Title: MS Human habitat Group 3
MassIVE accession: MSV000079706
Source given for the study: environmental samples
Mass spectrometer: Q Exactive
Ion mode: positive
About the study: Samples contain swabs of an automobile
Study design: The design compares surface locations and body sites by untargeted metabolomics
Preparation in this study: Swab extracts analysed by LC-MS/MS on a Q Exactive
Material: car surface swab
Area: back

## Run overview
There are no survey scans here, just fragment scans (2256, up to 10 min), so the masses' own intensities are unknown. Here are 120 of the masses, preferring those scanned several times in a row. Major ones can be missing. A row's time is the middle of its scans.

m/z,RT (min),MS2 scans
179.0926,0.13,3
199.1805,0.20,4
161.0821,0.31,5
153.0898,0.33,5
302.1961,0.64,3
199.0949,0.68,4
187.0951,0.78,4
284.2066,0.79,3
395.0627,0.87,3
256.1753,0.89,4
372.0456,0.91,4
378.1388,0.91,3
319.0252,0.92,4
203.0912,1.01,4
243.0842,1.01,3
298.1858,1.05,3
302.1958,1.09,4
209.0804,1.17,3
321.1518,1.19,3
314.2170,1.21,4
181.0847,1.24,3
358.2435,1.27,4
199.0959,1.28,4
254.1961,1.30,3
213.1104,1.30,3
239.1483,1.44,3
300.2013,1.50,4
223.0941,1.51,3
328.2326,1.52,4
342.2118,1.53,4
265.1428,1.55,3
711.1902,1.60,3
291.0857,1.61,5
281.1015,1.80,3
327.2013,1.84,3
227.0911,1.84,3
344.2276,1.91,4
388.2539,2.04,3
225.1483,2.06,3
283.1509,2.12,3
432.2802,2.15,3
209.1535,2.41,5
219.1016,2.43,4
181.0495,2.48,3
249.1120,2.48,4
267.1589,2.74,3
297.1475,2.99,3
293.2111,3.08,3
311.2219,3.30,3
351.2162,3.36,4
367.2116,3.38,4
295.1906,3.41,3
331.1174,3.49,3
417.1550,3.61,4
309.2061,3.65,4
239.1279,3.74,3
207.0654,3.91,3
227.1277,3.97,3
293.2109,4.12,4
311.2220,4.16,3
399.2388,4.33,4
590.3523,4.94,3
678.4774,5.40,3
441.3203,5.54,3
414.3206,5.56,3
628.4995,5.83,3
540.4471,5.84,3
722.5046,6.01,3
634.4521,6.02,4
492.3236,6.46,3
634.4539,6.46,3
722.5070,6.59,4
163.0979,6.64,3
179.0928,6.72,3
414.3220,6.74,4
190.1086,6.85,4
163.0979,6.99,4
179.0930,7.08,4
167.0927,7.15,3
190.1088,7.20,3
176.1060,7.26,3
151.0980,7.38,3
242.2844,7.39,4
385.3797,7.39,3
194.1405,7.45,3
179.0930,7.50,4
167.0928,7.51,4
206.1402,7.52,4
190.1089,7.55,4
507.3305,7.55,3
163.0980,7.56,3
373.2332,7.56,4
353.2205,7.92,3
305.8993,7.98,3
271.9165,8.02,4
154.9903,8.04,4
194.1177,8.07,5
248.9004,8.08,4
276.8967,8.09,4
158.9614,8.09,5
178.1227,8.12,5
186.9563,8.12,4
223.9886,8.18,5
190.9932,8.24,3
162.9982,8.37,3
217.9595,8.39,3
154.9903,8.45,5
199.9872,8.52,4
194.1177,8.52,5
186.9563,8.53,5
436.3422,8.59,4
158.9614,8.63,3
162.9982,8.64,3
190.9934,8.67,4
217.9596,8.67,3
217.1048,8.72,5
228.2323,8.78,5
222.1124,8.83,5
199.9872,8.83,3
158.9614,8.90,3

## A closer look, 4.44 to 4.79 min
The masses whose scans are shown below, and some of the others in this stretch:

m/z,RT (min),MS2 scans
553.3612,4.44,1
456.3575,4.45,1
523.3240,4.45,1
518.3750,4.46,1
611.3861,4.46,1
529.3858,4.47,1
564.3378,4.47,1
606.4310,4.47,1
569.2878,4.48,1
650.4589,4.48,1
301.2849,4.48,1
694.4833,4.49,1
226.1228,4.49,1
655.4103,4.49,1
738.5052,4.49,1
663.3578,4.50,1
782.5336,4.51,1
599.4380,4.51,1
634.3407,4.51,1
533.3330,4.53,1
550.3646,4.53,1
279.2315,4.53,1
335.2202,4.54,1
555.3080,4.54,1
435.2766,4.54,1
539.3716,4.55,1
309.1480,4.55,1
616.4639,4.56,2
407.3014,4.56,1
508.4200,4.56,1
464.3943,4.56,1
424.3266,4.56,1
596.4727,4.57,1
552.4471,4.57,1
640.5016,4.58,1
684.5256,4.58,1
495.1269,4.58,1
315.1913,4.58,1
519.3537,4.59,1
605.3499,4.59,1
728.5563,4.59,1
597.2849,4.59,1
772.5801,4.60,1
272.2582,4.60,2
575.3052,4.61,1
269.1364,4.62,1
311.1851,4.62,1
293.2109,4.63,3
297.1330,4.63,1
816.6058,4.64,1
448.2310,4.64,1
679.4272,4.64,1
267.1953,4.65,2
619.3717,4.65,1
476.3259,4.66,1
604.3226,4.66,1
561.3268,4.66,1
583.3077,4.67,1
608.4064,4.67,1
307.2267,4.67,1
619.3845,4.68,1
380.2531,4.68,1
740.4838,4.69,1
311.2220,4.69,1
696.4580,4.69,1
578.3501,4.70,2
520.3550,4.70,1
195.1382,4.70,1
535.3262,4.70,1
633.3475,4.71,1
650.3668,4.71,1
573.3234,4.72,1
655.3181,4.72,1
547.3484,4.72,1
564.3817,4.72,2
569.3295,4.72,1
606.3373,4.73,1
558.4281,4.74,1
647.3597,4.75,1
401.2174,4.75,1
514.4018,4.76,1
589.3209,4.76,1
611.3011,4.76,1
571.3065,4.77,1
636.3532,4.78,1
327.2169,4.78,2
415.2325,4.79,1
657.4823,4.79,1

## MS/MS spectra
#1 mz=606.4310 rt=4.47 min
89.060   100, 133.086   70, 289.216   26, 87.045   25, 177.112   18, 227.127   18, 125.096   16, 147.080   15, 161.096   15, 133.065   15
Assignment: By mass alone: 125.096 C8H13O+, 89.060 C4H9O2+, 87.045 C4H7O2+. Often a marker: 89.060 (polyethylene glycol unit); isomers are possible.

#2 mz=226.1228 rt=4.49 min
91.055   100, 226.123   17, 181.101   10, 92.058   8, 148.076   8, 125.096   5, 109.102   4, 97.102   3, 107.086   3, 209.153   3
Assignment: The ion is C15H16NO+. Estimated probability 1.00.
Peaks: 91.055: C7H7+; 148.076: C9H10NO+ (C6H6 lost); 181.101: C14H13+ (CH3NO lost); 226.123: precursor

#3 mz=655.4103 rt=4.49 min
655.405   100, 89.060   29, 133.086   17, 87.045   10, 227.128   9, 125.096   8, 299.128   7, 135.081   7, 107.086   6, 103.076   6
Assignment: By mass alone: 125.096 C8H13O+, 107.086 C8H11+, 103.076 C5H11O2+, 89.060 C4H9O2+, 87.045 C4H7O2+. Often a marker: 89.060 (polyethylene glycol unit); isomers are possible.

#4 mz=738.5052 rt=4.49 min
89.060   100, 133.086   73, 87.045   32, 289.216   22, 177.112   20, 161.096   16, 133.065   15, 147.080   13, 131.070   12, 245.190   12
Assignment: By mass alone: 131.070 C6H11O3+, 89.060 C4H9O2+, 87.045 C4H7O2+. Often a marker: 89.060 (polyethylene glycol unit); isomers are possible.

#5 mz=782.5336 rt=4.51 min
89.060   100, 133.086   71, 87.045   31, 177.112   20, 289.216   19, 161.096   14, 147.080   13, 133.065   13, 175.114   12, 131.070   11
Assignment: By mass alone: 131.070 C6H11O3+, 89.060 C4H9O2+, 87.045 C4H7O2+. Often a marker: 89.060 (polyethylene glycol unit); isomers are possible.

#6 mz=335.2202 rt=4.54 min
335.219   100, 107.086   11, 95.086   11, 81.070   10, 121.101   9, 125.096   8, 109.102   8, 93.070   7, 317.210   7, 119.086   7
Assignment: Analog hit: FA 18:3;O2 | [M+H-H2O]+ | delta +42.0106 | +C2H2O. That gives C20H31O4+. The link is tentative.
Peaks: 81.070: C6H9+; 93.070: C7H9+; 95.086: C7H11+; 107.086: C8H11+; 109.102: C8H13+; 119.086: C9H11+; 121.101: C9H13+; 125.096: C8H13O+; 335.219: precursor

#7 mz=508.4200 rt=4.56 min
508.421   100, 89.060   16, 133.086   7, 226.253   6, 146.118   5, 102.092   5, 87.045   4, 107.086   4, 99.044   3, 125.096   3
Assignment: Tentative formulas, best first: C27H58NO7+, score 0.81. Under C27H58NO7+: fragments: 226.253 C15H32N+, 125.096 C8H13O+, 107.086 C8H11+, 99.044 C5H7O2+, 87.045 C4H7O2+.

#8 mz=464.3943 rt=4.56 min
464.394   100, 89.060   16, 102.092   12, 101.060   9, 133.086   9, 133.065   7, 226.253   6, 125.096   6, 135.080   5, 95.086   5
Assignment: Tentative formulas, best first: C25H54NO6+, score 0.84. Under C25H54NO6+: assigned product ions: 226.253 C15H32N+, 133.065 C9H9O+, 125.096 C8H13O+, 101.060 C5H9O2+, 95.086 C7H11+.

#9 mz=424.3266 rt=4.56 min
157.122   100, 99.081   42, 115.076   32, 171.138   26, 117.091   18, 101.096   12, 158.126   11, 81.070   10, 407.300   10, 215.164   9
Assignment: Ion C21H46NO7+, likely [M+NH4]+ of C21H42O7; structure open. Estimated probability 0.92.
Peaks: 81.070: C6H9+; 99.081: C6H11O+; 101.096: C6H13O+; 115.076: C6H11O2+; 117.091: C6H13O2+; 157.122: C9H17O2+; 171.138: C10H19O2+; 215.164: C12H23O3+; 407.300: C21H43O7+ (NH3 lost)
Structure candidates for C21H42O7 [M+NH4]+, most likely first: C=CCOCC(C)OCC(C)OCC(C)OCC(C)OCC(C)OCC(C)O: 0.17; C=CCOCCCOCCCOCCCOCCCOCCCOCCCO (in silico): 0.04; not listed: 0.79

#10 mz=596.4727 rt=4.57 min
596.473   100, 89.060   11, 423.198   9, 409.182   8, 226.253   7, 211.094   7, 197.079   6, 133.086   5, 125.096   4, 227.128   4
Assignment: By mass alone: 125.096 C8H13O+, 89.060 C4H9O2+. Often a marker: 89.060 (polyethylene glycol unit); isomers are possible.

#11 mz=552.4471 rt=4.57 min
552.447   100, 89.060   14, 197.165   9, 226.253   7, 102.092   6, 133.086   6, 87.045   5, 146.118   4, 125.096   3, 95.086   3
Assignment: By mass alone: 146.118 C7H16NO2+, 125.096 C8H13O+, 102.092 C5H12NO+, 95.086 C7H11+, 89.060 C4H9O2+, 87.045 C4H7O2+. Often a marker: 89.060 (polyethylene glycol unit); isomers are possible.

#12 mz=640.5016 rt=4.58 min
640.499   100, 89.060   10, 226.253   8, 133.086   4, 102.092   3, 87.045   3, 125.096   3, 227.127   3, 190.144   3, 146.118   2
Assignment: By mass alone: 146.118 C7H16NO2+, 125.096 C8H13O+, 102.092 C5H12NO+, 89.060 C4H9O2+, 87.045 C4H7O2+. Often a marker: 89.060 (polyethylene glycol unit); isomers are possible.

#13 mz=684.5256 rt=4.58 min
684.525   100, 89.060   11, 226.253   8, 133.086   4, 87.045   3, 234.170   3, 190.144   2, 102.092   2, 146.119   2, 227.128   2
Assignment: Tentative formulas, best first: C35H74NO11+, score 0.25. By mass alone: 102.092 C5H12NO+, 89.060 C4H9O2+, 87.045 C4H7O2+. Often a marker: 89.060 (polyethylene glycol unit); isomers are possible.

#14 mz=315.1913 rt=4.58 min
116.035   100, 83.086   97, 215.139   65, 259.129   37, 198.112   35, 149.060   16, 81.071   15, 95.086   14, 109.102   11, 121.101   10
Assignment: Ion formula probably C18H28NaO3+. Another ion of the same compound would help confirm this.

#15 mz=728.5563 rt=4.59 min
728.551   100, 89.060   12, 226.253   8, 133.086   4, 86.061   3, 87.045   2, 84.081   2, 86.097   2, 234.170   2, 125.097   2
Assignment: By mass alone: 125.097 C8H13O+, 89.060 C4H9O2+, 87.045 C4H7O2+, 86.097 C5H12N+, 86.061 C4H8NO+, 84.081 C5H10N+. Often a marker: 89.060 (polyethylene glycol unit), 86.097 (leucine or isoleucine immonium), 84.081 (lysine or pipecolate immonium); isomers are possible.

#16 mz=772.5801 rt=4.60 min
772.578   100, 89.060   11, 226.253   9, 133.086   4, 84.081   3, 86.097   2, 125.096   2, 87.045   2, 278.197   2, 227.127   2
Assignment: By mass alone: 89.060 C4H9O2+, 87.045 C4H7O2+, 86.097 C5H12N+, 84.081 C5H10N+. Often a marker: 89.060 (polyethylene glycol unit), 84.081 (lysine or pipecolate immonium); isomers are possible.

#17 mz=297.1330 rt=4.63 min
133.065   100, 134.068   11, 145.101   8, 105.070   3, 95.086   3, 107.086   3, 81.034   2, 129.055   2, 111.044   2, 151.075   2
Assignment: Ion C15H21O6+, likely [M+H]+ of C15H20O6; structure open. Estimated probability 0.92.
Peaks: 133.065: C9H9O+; 145.101: C11H13+

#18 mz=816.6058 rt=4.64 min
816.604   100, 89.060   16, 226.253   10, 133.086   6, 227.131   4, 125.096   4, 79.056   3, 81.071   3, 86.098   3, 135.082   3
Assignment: By mass alone: 125.096 C8H13O+, 89.060 C4H9O2+. Often a marker: 89.060 (polyethylene glycol unit); isomers are possible.

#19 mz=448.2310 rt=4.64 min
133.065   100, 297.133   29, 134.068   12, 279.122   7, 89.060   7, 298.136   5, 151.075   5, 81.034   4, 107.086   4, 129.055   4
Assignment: Ion C24H34NO7+, likely [M+NH4]+ of C24H30O7; structure open. Estimated probability 0.89. Class: Benzene and substituted derivatives.
Peaks: 81.034: C5H5O+; 133.065: C9H9O+; 151.075: C9H11O2+; 279.122: C15H19O5+; 297.133: C15H21O6+

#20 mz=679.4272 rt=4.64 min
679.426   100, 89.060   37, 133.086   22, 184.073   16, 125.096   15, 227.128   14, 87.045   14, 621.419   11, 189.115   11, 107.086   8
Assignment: Tentative formulas, best first: C35H59N4O9+, score 0.10. By mass alone: 125.096 C8H13O+, 107.086 C8H11+, 89.060 C4H9O2+, 87.045 C4H7O2+. Often a marker: 89.060 (polyethylene glycol unit); isomers are possible.

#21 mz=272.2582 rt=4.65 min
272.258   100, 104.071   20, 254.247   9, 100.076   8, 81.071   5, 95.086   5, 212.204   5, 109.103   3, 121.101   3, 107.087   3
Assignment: The ion is C16H34NO2+. A better scan would help confirm this. Estimated probability 0.98.
Peaks: 81.071: C6H9+; 95.086: C7H11+; 121.101: C9H13+; 254.247: C16H32NO+ (H2O lost); 272.258: precursor

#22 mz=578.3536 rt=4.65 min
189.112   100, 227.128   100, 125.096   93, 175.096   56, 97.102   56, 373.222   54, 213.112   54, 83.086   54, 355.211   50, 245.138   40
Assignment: Ion formula probably C28H52NO11+.
Peaks: 83.086: C6H11+; 97.102: C7H13+; 125.096: C8H13O+; 175.096: C8H15O4+; 189.112: C9H17O4+; 213.112: C11H17O4+; 227.128: C12H19O4+; 245.138: C12H21O5+; 355.211: C19H31O6+; 373.222: C19H33O7+

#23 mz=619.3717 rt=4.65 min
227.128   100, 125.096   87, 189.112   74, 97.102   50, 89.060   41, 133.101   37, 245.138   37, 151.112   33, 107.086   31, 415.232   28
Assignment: Ion formula probably C31H55O12+. Another ion of the same compound would help confirm this. Estimated probability 0.55.
Peaks: 89.060: C4H9O2+; 97.102: C7H13+; 107.086: C8H11+; 125.096: C8H13O+; 151.112: C10H15O+; 189.112: C9H17O4+; 227.128: C12H19O4+; 245.138: C12H21O5+; 415.232: C21H35O8+

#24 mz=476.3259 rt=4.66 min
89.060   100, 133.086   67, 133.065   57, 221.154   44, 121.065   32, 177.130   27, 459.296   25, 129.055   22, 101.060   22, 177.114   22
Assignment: By mass alone: 129.055 C6H9O3+, 121.065 C8H9O+, 101.060 C5H9O2+, 89.060 C4H9O2+. Often a marker: 89.060 (polyethylene glycol unit); isomers are possible.

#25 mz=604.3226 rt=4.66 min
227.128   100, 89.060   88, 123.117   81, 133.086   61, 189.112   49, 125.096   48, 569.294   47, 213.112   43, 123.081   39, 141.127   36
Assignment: Tentative formulas, best first: C31H46N3O9+, score 0.19. By mass alone: 141.127 C9H17O+, 125.096 C8H13O+, 123.117 C9H15+, 123.081 C8H11O+, 89.060 C4H9O2+. Often a marker: 89.060 (polyethylene glycol unit); isomers are possible.

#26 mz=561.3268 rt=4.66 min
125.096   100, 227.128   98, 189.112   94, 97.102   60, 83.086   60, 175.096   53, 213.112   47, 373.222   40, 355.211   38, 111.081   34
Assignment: Ion formula probably C28H49O11+.
Peaks: 83.086: C6H11+; 97.102: C7H13+; 111.081: C7H11O+; 125.096: C8H13O+; 175.096: C8H15O4+; 189.112: C9H17O4+; 213.112: C11H17O4+; 227.128: C12H19O4+; 355.211: C19H31O6+; 373.222: C19H33O7+

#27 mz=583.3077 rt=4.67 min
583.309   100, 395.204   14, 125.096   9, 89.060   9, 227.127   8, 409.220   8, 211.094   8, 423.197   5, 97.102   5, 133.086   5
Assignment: Ion formula probably C28H48NaO11+. Estimated probability 0.57.
Peaks: 89.060: C4H9O2+; 97.102: C7H13+; 125.096: C8H13O+; 211.094: C9H16NaO4+; 227.127: C12H19O4+; 395.204: C19H32NaO7+; 409.220: C20H34NaO7+; 583.309: precursor

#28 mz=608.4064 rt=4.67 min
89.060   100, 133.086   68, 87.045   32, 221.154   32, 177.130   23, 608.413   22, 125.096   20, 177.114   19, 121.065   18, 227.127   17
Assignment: By mass alone: 125.096 C8H13O+, 121.065 C8H9O+, 89.060 C4H9O2+, 87.045 C4H7O2+. Often a marker: 89.060 (polyethylene glycol unit); isomers are possible.

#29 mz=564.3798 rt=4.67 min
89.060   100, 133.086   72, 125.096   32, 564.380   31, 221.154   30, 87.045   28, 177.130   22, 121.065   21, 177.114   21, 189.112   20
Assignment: By mass alone: 125.096 C8H13O+, 121.065 C8H9O+, 89.060 C4H9O2+, 87.045 C4H7O2+. Often a marker: 89.060 (polyethylene glycol unit); isomers are possible.

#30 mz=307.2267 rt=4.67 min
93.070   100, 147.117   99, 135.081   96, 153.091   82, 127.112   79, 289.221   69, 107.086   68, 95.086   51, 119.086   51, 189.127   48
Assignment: Ion C19H31O3+, likely [M+H]+ of C19H30O3; structure open. Estimated probability 0.80.
Peaks: 93.070: C7H9+; 95.086: C7H11+; 107.086: C8H11+; 119.086: C9H11+; 127.112: C8H15O+; 147.117: C11H15+; 153.091: C9H13O2+; 189.127: C13H17O+

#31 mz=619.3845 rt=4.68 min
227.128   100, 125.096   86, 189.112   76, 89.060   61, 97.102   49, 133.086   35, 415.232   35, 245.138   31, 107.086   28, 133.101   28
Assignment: Ion formula probably C33H56NaO9+. The call may need more than this one scan. Estimated probability 0.51.
Peaks: 97.102: C7H13+; 107.086: C8H11+; 125.096: C8H13O+; 189.112: C9H17O4+; 227.128: C12H19O4+; 245.138: C12H21O5+

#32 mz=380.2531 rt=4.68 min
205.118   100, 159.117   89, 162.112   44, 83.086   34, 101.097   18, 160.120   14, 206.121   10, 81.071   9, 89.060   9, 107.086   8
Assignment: Tentative formulas, best first: C20H34N3O4+, score 0.11. By mass alone: 162.112 C7H16NO3+, 159.117 C12H15+, 107.086 C8H11+, 101.097 C6H13O+, 89.060 C4H9O2+, 83.086 C6H11+, 81.071 C6H9+.

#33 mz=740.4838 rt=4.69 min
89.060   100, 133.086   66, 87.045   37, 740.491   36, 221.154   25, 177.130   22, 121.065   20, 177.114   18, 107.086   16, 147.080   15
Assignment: By mass alone: 121.065 C8H9O+, 107.086 C8H11+, 89.060 C4H9O2+, 87.045 C4H7O2+. Often a marker: 89.060 (polyethylene glycol unit); isomers are possible.

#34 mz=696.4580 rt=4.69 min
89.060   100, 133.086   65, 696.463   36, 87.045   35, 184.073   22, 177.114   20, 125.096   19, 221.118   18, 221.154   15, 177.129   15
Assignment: By mass alone: 125.096 C8H13O+, 89.060 C4H9O2+, 87.045 C4H7O2+. Often a marker: 89.060 (polyethylene glycol unit); isomers are possible.

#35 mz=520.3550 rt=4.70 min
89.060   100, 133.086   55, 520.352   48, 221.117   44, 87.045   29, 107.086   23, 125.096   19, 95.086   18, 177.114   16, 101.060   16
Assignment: By mass alone: 125.096 C8H13O+, 107.086 C8H11+, 101.060 C5H9O2+, 95.086 C7H11+, 89.060 C4H9O2+, 87.045 C4H7O2+. Often a marker: 89.060 (polyethylene glycol unit); isomers are possible.

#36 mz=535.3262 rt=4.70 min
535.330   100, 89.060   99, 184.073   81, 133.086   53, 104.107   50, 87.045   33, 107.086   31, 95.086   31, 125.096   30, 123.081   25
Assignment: By mass alone: 125.096 C8H13O+, 123.081 C8H11O+, 107.086 C8H11+, 104.107 C5H14NO+, 95.086 C7H11+, 89.060 C4H9O2+, 87.045 C4H7O2+. Often a marker: 104.107 (choline), 89.060 (polyethylene glycol unit); isomers are possible.

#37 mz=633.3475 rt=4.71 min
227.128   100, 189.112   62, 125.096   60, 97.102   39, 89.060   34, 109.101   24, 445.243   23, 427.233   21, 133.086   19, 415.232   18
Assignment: Ion formula probably C31H53O13+. Another ion of the same compound would help confirm this. Estimated probability 0.65.
Peaks: 89.060: C4H9O2+; 97.102: C7H13+; 109.101: C8H13+; 125.096: C8H13O+; 189.112: C9H17O4+; 227.128: C12H19O4+; 415.232: C21H35O8+; 427.233: C22H35O8+; 445.243: C22H37O9+

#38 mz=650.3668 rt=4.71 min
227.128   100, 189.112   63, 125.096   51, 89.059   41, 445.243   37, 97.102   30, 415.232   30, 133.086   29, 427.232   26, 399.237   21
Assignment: By mass alone: 125.096 C8H13O+, 97.102 C7H13+, 89.059 C4H9O2+. Often a marker: 89.059 (polyethylene glycol unit); isomers are possible.

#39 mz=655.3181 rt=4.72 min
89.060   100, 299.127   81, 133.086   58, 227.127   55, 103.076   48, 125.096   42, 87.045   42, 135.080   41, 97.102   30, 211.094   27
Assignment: By mass alone: 125.096 C8H13O+, 103.076 C5H11O2+, 97.102 C7H13+, 89.060 C4H9O2+, 87.045 C4H7O2+. Often a marker: 89.060 (polyethylene glycol unit); isomers are possible.

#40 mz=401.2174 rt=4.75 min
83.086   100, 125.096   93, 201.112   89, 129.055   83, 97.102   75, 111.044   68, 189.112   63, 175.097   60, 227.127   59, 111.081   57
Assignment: The ion at 201.112 would be the monomer if this is a proton-bound dimer. By mass alone: 129.055 C6H9O3+, 125.096 C8H13O+, 111.081 C7H11O+, 111.044 C6H7O2+, 97.102 C7H13+, 83.086 C6H11+.

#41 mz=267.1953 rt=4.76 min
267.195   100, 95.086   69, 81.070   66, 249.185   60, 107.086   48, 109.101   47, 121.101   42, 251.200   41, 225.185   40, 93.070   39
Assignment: The ion is C16H27O3+. Estimated probability 1.00.
Peaks: 81.070: C6H9+; 93.070: C7H9+; 95.086: C7H11+; 107.086: C8H11+; 109.101: C8H13+; 121.101: C9H13+; 225.185: C14H25O2+ (C2H2O lost); 249.185: C16H25O2+ (H2O lost); 267.195: precursor

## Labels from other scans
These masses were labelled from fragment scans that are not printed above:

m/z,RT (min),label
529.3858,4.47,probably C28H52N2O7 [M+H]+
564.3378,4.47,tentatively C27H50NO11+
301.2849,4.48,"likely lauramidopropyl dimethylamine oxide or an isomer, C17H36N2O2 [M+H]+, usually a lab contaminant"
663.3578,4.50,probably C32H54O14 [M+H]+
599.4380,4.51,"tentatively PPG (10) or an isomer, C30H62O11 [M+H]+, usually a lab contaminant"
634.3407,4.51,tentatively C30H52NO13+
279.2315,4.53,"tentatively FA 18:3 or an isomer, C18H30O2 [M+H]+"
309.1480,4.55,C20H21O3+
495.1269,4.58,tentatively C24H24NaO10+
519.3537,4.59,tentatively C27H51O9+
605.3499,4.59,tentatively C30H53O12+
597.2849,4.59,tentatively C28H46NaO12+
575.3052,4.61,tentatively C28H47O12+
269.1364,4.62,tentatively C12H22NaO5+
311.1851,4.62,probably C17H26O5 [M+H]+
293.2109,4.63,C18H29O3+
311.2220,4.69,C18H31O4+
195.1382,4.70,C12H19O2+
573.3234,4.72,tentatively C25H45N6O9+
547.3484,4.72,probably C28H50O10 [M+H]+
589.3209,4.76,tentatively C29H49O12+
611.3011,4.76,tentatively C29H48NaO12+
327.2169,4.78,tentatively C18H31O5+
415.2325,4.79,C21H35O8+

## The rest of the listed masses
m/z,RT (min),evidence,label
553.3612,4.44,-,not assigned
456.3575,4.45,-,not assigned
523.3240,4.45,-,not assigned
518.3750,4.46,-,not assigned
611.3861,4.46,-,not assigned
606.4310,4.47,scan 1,not assigned
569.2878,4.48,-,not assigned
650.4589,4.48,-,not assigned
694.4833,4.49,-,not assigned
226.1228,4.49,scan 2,C15H16NO+
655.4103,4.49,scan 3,not assigned
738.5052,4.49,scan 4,not assigned
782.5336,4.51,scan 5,not assigned
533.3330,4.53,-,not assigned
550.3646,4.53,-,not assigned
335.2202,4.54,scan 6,C20H31O4+
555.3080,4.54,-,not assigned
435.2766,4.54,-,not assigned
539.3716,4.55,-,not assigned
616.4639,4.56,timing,"probably [M+NH4]+ of the molecule that gives 599.4380 (tentatively PPG (10) or an isomer), usually a lab contaminant"
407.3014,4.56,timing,probably [M+H]+ of the molecule that gives 424.3266 (C21H42O7)
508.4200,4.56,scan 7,not assigned
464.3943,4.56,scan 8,not assigned
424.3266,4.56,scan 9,probably C21H42O7 [M+NH4]+
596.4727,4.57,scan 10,not assigned
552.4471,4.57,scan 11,not assigned
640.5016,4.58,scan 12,not assigned
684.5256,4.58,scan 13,not assigned
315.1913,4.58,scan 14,tentatively C18H28NaO3+
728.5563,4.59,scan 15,not assigned
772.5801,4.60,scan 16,not assigned
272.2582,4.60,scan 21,probably C16H34NO2+
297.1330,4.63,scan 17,probably C15H20O6 [M+H]+
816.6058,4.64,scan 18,not assigned
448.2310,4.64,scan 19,probably C24H30O7 [M+NH4]+
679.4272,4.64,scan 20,not assigned
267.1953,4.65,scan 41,C16H27O3+
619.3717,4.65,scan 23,tentatively C31H55O12+
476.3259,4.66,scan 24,not assigned
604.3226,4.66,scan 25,not assigned
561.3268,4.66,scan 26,tentatively C28H49O11+
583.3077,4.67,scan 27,tentatively C28H48NaO11+
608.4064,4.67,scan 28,not assigned
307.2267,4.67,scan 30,probably C19H30O3 [M+H]+
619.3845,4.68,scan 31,tentatively C33H56NaO9+
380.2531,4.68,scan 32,not assigned
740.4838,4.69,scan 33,not assigned
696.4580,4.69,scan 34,not assigned
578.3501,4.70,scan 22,tentatively C28H52NO11+
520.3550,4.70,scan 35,not assigned
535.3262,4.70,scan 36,not assigned
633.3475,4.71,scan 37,tentatively C31H53O13+
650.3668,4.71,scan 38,not assigned
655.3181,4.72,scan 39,not assigned
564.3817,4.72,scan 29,not assigned
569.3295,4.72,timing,probably [M+Na]+ of the molecule that gives 547.3484 (C28H50O10)
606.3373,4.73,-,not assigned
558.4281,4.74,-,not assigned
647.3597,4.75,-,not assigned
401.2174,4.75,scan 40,not assigned
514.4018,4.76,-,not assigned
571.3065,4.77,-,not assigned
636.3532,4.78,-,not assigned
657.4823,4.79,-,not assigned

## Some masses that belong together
- At 4.51 min, 2 masses probably come from one molecule, tentatively PPG (10) or an isomer (C30H62O11), usually a lab contaminant: 599.4380 [M+H]+ and 616.4639 [M+NH4]+.
- At 4.56 min, 2 masses probably come from one molecule, C21H42O7: 424.3266 [M+NH4]+ and 407.3014 [M+H]+.
- At 4.72 min, 2 masses probably come from one molecule, C28H50O10: 547.3484 [M+H]+ and 569.3295 [M+Na]+.